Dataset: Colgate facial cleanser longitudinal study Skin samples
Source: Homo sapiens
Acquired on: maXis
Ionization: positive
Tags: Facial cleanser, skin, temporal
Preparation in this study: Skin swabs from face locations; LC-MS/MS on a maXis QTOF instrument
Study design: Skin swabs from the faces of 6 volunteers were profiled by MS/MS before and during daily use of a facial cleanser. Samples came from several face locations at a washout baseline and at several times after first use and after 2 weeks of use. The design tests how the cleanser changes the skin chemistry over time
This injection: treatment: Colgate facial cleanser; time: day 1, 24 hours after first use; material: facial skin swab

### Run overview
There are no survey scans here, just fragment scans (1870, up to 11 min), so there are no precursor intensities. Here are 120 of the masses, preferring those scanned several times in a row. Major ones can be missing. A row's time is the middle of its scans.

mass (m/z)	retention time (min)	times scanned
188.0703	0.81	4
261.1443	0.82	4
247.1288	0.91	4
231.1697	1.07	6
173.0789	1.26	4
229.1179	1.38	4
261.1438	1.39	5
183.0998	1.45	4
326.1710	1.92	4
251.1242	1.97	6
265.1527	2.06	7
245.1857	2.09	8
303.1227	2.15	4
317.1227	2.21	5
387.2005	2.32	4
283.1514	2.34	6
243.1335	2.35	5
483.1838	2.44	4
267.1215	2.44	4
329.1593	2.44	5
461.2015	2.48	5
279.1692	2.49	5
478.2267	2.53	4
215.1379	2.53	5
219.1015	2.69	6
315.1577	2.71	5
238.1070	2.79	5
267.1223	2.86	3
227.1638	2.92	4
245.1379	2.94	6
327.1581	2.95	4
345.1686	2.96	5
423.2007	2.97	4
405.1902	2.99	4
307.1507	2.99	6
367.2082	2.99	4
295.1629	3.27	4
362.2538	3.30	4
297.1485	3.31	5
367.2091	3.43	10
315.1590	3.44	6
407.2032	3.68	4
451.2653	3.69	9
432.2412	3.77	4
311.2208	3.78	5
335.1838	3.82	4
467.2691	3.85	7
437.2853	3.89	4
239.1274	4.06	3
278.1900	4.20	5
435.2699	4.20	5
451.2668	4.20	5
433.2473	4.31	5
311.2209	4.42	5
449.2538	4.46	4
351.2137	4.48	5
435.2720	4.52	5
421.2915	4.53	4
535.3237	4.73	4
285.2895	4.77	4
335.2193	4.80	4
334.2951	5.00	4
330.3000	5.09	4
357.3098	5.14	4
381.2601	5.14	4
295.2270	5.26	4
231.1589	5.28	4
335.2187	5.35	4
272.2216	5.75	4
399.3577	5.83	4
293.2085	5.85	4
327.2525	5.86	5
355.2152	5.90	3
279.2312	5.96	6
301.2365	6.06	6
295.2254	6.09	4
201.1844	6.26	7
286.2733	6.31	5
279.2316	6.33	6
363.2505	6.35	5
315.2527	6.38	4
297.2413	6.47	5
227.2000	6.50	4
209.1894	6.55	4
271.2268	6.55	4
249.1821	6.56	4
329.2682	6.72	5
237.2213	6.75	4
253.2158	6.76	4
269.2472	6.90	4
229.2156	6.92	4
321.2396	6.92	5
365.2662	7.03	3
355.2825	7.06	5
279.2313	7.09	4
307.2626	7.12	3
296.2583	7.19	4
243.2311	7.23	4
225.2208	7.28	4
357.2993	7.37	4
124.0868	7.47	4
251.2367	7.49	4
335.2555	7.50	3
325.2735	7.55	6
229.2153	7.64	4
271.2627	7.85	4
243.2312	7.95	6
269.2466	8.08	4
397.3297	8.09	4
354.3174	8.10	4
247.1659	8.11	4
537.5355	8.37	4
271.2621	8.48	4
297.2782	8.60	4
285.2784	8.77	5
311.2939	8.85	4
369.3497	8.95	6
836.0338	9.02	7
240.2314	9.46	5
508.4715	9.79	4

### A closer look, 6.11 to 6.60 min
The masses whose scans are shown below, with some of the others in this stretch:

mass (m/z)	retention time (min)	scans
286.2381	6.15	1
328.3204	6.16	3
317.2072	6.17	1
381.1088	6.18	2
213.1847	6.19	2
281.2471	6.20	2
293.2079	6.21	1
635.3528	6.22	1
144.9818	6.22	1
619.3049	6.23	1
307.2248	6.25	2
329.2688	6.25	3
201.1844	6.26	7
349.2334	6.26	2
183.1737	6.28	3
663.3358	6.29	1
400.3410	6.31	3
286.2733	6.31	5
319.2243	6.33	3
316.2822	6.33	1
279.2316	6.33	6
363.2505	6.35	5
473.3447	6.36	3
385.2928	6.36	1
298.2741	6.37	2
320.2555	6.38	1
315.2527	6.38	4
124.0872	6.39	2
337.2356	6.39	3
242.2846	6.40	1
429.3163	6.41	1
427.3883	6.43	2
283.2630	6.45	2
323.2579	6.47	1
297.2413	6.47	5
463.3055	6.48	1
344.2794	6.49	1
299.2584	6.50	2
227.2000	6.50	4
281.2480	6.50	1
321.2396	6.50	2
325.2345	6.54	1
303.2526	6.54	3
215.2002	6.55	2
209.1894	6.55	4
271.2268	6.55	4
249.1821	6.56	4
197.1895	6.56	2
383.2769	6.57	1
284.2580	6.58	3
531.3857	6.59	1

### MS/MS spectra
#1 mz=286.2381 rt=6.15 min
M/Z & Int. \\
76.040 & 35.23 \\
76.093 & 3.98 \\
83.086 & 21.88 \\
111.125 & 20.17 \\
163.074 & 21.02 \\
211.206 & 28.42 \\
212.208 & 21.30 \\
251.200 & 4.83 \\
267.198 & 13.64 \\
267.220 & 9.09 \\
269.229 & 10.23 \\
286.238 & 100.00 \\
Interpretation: [M+H]+ of C16H31NO3; a weak lead is Gly-C14:0, CCCCCCCCCCCCCC(=O)NCC(=O)O or something close to it. Confidence 0.52. Class: Carboxylic acids and derivatives.
Assigned peaks:
286.238: C16H32NO3+ precursor
251.200: C16H27O2+ loss of H2O + NH3
211.206: C14H27O+ loss of C2H5NO2
83.086: C6H11+
76.040: C2H6NO2+

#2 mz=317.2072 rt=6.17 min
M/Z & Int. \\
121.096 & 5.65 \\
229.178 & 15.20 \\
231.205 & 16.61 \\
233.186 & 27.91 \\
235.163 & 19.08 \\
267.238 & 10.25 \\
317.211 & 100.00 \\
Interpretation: Composition C18H30NaO3+; not identified further. This ion alone may not settle the call.

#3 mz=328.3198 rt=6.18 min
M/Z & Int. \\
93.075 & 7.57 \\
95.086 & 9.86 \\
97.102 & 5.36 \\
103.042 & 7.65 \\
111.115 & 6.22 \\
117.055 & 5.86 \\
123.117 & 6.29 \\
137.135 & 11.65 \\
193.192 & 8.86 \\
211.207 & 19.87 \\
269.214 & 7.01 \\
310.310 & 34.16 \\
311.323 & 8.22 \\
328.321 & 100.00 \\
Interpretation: Composition C20H42NO2+; not identified further.

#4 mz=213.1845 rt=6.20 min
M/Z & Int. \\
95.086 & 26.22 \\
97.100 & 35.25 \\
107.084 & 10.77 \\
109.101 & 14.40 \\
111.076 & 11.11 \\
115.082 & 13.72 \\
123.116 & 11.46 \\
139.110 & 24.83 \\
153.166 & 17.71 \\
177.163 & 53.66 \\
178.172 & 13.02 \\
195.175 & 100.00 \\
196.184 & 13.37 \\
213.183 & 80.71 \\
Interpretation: Neutral losses: H2O to 195.175, 2 H2O to 177.163. Tentative formulas, best first: C13H25O2+ 0.92. The first would be C13H24O2 as [M+H]+. If C13H25O2+: assigned ions: 195.175 C13H23O+, 177.163 C13H21+, 123.116 C9H15+, 109.101 C8H13+, 107.084 C8H11+, 97.100 C7H13+, 95.086 C7H11+. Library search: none.

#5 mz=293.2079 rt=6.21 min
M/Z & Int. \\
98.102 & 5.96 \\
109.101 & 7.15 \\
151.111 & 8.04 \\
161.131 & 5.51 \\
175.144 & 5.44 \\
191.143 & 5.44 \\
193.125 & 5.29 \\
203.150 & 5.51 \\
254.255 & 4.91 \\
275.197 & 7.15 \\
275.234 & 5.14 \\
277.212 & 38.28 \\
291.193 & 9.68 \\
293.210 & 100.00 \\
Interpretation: Composition C16H30NaO3+; not identified further. This ion alone may not settle the call.

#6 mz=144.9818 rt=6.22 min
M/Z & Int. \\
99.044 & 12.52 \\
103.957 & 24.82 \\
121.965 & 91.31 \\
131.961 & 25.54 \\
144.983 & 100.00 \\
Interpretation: Likely iron adduct ion: FeC3H7NO2+. Confidence 0.95.

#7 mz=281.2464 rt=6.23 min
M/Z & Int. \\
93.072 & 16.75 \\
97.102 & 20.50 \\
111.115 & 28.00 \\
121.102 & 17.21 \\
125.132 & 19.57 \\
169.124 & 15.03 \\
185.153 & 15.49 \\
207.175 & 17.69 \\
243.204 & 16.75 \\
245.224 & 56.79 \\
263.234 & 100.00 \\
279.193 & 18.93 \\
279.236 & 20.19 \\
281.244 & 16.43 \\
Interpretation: Composition C18H33O2+; not identified further.

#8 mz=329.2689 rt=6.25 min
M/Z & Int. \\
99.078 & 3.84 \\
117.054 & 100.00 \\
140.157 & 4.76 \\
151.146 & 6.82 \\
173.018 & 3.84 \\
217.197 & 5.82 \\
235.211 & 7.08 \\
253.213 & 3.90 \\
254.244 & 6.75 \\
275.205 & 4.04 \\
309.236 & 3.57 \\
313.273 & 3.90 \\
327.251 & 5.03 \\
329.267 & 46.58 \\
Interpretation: Ion formula probably C19H37O4+. A better scan would help confirm this. Confidence 0.82.
Assigned peaks:
329.267: C19H37O4+ precursor
117.054: C5H9O3+

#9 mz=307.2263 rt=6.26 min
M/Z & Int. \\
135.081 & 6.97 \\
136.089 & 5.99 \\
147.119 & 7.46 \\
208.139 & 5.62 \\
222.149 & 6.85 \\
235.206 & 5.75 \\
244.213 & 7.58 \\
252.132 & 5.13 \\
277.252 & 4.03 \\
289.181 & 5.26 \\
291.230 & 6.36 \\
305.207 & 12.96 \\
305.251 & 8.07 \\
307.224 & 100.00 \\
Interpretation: Ion formula probably C19H31O3+. A better scan would help confirm this.

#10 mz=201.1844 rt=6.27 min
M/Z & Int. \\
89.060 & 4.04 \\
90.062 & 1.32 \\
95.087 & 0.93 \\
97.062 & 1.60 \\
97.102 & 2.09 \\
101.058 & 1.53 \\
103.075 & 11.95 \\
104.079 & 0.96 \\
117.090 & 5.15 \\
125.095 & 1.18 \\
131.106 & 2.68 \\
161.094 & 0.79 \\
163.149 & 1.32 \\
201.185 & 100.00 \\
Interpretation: Ion C12H25O2+, likely [M+H]+ of C12H24O2; structure open. Confidence 0.95. Class: Fatty Acyls.
Assigned peaks:
201.185: C12H25O2+ precursor
131.106: C7H15O2+ loss of C5H10
117.090: C6H13O2+ loss of C6H12
103.075: C5H11O2+ loss of C7H14
101.058: C5H9O2+
97.102: C7H13+

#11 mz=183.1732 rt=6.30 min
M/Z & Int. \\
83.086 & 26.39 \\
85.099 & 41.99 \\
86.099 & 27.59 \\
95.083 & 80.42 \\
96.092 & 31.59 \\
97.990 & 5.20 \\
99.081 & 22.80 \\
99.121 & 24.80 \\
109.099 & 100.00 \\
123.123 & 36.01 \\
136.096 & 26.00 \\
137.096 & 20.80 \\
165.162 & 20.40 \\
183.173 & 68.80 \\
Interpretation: Composition C12H23O+; not identified further. A better scan would help confirm this. Some main peaks are unassigned, so the spectrum may be mixed.

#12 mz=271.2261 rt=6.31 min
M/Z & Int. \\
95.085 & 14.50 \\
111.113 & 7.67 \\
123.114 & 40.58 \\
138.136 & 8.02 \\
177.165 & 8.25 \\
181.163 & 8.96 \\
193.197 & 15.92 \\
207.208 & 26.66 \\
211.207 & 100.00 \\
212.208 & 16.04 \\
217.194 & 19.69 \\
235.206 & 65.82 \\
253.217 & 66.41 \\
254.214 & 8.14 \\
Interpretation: Ion C16H31O3+, likely [M+H]+ of C16H30O3; structure open. Confidence 0.71.
Assigned peaks:
253.217: C16H29O2+ loss of H2O
235.206: C16H27O+ loss of 2 H2O
217.194: C16H25+ loss of 3 H2O
211.207: C14H27O+ loss of C2H4O2
95.085: C7H11+

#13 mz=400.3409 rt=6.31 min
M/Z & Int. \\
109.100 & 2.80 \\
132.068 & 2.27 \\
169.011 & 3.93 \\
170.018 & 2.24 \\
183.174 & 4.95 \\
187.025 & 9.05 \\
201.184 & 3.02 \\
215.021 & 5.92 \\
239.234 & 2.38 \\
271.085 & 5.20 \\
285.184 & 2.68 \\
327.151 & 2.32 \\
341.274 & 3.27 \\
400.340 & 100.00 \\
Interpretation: Ion formula probably C23H46NO4+.

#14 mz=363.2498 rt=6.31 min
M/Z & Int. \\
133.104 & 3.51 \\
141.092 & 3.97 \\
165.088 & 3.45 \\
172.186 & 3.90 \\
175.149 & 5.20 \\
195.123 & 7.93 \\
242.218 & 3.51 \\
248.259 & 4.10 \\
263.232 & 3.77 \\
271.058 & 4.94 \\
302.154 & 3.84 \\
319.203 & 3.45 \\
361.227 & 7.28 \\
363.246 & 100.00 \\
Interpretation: Small ions: 141.092 C8H13O2+. Formula: undetermined. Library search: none.

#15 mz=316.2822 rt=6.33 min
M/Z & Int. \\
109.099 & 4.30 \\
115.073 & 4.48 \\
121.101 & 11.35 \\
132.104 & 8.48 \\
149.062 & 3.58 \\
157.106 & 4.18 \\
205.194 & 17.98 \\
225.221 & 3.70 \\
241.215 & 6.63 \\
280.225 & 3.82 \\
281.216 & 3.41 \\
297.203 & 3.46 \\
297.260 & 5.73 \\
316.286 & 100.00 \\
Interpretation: Composition C18H38NO3+; not identified further. A better scan would help confirm this.

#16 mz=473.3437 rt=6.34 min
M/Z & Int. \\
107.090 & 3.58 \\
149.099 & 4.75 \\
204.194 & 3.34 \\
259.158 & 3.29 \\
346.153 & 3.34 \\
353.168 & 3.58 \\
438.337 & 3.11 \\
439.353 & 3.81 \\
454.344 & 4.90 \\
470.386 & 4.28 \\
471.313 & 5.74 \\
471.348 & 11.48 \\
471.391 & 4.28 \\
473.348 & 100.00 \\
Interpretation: Ion formula probably C26H49O7+. A better scan would help confirm this.

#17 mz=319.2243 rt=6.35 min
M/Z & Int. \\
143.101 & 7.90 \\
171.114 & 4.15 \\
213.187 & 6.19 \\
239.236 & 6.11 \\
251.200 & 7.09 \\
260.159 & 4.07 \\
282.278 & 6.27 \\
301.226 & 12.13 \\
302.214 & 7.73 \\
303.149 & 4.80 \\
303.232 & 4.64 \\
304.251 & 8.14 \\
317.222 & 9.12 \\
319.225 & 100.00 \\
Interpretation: Composition C20H31O3+; not identified further. A better scan would help confirm this.

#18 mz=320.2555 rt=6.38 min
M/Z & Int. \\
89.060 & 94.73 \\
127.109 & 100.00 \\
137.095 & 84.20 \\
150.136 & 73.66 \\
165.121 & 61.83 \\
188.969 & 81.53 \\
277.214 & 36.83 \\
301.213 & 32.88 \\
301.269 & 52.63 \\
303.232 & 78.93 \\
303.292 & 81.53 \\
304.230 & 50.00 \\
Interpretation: Ion formula probably C18H35NNaO2+. This ion alone may not settle the call.

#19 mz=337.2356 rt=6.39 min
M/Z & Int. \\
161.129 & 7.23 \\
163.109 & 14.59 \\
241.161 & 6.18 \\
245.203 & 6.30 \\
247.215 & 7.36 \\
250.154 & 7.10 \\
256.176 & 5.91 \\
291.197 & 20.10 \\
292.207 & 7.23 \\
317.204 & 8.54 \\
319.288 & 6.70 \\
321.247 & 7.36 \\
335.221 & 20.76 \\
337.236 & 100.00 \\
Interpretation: Composition C20H33O4+; not identified further. A better scan would help confirm this.

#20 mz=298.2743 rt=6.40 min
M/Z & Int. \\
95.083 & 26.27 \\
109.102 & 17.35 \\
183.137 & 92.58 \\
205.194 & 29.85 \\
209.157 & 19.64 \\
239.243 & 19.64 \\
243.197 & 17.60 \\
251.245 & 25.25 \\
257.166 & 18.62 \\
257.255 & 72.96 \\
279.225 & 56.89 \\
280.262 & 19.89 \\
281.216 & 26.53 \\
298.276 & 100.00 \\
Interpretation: Composition C18H36NO2+; not identified further.

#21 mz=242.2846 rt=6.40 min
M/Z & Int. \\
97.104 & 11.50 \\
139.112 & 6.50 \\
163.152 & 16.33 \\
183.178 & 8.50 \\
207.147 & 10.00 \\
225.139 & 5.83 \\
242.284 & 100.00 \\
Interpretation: Ion formula probably C16H36N+.

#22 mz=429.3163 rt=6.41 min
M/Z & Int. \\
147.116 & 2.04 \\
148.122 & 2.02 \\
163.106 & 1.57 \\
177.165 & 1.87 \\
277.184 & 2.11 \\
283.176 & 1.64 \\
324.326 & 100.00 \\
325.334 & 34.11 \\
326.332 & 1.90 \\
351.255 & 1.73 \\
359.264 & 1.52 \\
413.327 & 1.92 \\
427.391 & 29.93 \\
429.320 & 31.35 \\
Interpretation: Ion formula probably C22H46NaO6+. This ion alone may not settle the call.

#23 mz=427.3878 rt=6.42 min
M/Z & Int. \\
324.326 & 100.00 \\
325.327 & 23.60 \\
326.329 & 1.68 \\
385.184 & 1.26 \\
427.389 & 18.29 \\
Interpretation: [M+H]+ of C25H50N2O3; a weak lead is carboxymethyl-dimethyl-[3-(octadecanoylamino)propyl]azanium, CCCCCCCCCCCCCCCCCC(=O)NCCC[N+](C)(C)CC(=O)[O-] or something close to it. Confidence 0.69.
Assigned peaks:
427.389: C25H51N2O3+ precursor
324.326: C21H42NO+

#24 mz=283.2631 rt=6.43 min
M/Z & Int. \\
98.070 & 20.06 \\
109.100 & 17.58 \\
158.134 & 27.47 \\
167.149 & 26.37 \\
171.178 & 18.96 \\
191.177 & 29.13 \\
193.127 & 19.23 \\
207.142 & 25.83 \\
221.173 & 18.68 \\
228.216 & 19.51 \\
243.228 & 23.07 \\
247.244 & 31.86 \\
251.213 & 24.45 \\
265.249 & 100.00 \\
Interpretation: Ion formula probably C18H35O2+. Some main peaks are unassigned, so the spectrum may be mixed.

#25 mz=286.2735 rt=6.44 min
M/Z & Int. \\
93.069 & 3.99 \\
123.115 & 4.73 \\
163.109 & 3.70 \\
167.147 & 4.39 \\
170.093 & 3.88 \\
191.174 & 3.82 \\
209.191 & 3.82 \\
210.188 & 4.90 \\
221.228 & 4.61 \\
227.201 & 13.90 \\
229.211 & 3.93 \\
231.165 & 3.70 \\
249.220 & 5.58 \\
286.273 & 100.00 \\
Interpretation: Ion C17H36NO2+, likely [M+H]+ of C17H35NO2; structure open.

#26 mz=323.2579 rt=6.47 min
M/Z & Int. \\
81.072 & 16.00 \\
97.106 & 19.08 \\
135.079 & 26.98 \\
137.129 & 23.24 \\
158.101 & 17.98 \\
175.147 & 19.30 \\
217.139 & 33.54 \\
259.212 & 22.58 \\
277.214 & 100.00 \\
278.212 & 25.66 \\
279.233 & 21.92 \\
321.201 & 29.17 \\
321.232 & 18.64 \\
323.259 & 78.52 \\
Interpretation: Ion formula probably C20H35O3+. Some main peaks are unassigned, so the spectrum may be mixed.

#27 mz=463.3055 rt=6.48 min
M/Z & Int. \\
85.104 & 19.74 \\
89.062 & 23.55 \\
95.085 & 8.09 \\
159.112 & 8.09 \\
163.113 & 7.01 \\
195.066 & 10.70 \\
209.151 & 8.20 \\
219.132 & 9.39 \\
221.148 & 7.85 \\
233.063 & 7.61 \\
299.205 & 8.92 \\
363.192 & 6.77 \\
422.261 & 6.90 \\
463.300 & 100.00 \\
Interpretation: Formula: undetermined. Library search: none.

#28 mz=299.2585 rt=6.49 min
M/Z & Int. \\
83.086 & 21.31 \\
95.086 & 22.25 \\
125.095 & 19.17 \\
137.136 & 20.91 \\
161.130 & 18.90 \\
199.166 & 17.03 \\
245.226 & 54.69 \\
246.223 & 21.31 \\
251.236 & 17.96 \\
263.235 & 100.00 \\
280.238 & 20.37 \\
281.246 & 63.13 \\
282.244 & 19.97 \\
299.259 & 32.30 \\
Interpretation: Composition C18H35O3+; not identified further. Confidence 0.97.
Assigned peaks:
299.259: C18H35O3+ precursor
281.246: C18H33O2+ loss of H2O
263.235: C18H31O+ loss of 2 H2O
251.236: C17H31O+ loss of CH4O2
245.226: C18H29+ loss of 3 H2O
95.086: C7H11+
83.086: C6H11+

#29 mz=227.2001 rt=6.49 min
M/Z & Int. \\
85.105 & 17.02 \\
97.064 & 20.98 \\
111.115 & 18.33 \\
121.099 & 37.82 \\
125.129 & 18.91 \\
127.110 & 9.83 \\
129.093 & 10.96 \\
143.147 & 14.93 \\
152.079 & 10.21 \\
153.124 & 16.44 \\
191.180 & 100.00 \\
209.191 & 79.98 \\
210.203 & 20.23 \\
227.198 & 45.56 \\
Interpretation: Ion C14H27O2+, likely [M+H]+ of C14H26O2; structure open. Confidence 0.96. Class: Lactones.
Assigned peaks:
227.198: C14H27O2+ precursor
209.191: C14H25O+ loss of H2O
191.180: C14H23+ loss of 2 H2O
111.115: C8H15+
97.064: C6H9O+
Structure candidates for C14H26O2 [M+H]+, most likely first:
32% delta-Tetradecalactone, CCCCCCCCCC1CCCC(=O)O1
15% gamma-Tetradecalactone, CCCCCCCCCCC1CCC(=O)O1
53% not listed

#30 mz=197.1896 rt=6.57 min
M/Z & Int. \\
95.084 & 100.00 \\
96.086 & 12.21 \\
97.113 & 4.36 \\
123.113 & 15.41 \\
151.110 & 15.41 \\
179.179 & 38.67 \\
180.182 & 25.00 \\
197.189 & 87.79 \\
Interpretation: Ion C13H25O+, likely [M+H]+ of C13H24O; structure open. Confidence 0.95.
Assigned peaks:
197.189: C13H25O+ precursor
179.179: C13H23+ loss of H2O
95.084: C7H11+
Structure candidates for C13H24O [M+H]+, most likely first:
35% 4-(2,6,6-Trimethyl-1-cyclohexenyl)-2-butanol, CC1=C(CCC(C)O)C(C)(C)CCC1
5% 2-methylidenecyclododecan-1-ol, C=C1CCCCCCCCCCC1O
5% 2,2,3,4-tetramethyl-3,4,4a,5,6,7,8,8a-octahydrochromene, CC1C2CCCCC2OC(C)(C)C1C
55% not listed

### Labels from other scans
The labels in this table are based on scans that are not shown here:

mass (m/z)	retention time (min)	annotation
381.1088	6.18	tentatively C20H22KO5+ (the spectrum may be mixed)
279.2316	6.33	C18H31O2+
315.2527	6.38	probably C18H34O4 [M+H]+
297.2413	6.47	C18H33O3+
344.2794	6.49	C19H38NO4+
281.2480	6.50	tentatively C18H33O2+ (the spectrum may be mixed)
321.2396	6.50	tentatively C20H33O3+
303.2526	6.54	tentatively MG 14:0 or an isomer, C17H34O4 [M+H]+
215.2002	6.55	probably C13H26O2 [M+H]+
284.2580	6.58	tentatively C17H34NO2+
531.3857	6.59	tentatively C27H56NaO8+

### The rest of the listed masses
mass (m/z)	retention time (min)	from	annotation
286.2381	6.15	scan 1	tentatively Gly-C14:0 or an isomer, C16H31NO3 [M+H]+
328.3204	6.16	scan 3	probably C20H42NO2+
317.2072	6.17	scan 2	probably C18H30NaO3+
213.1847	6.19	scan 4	no label
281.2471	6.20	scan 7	probably C18H33O2+
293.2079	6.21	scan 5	probably C16H30NaO3+
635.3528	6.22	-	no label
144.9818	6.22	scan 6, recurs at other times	probably an iron adduct ion (perhaps background, or a peak's tail)
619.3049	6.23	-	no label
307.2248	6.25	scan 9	tentatively C19H31O3+
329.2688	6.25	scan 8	tentatively C19H37O4+
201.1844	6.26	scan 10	probably C12H24O2 [M+H]+
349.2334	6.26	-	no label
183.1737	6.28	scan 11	probably C12H23O+ (the spectrum may be mixed)
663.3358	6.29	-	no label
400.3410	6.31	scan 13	tentatively C23H46NO4+
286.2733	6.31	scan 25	probably C17H35NO2 [M+H]+
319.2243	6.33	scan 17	probably C20H31O3+
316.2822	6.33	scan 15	probably C18H38NO3+
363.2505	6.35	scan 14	no label
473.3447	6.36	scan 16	tentatively C26H49O7+
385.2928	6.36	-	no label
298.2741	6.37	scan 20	probably C18H36NO2+
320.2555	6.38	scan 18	tentatively C18H35NNaO2+
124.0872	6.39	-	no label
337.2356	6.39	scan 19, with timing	probably C20H33O4+, though it may just be [M+Na]+ of the molecule that gives 315.2527 (C18H34O4)
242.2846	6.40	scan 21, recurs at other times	tentatively C16H36N+ (perhaps background, or a peak's tail)
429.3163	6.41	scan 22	tentatively C22H46NaO6+
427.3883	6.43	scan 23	tentatively carboxymethyl-dimethyl-[3-(octadecanoylamino)propyl]azanium or an isomer, C25H50N2O3 [M+H]+, usually a lab contaminant
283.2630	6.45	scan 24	tentatively C18H35O2+ (the spectrum may be mixed)
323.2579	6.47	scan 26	tentatively C20H35O3+ (the spectrum may be mixed)
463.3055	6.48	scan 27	no label
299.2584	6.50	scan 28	C18H35O3+
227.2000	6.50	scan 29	probably C14H26O2 [M+H]+
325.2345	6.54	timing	probably [M+Na]+ of the molecule that gives 303.2526 (tentatively MG 14:0 or an isomer)
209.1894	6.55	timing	probably [M+H-H2O]+ of the molecule that gives 227.2000 (C14H26O2)
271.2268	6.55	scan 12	probably C16H30O3 [M+H]+
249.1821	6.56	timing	probably [M+Na]+ of the molecule that gives 227.2000 (C14H26O2)
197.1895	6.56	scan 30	probably C13H24O [M+H]+
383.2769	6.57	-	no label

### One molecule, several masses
- At 6.50 min, 3 masses probably come from one molecule, C14H26O2: 227.2000 [M+H]+, 249.1821 [M+Na]+ and 209.1894 [M+H-H2O]+.
- At 6.54 min, 2 masses probably come from one molecule, tentatively MG 14:0 or an isomer (C17H34O4): 303.2526 [M+H]+ and 325.2345 [M+Na]+.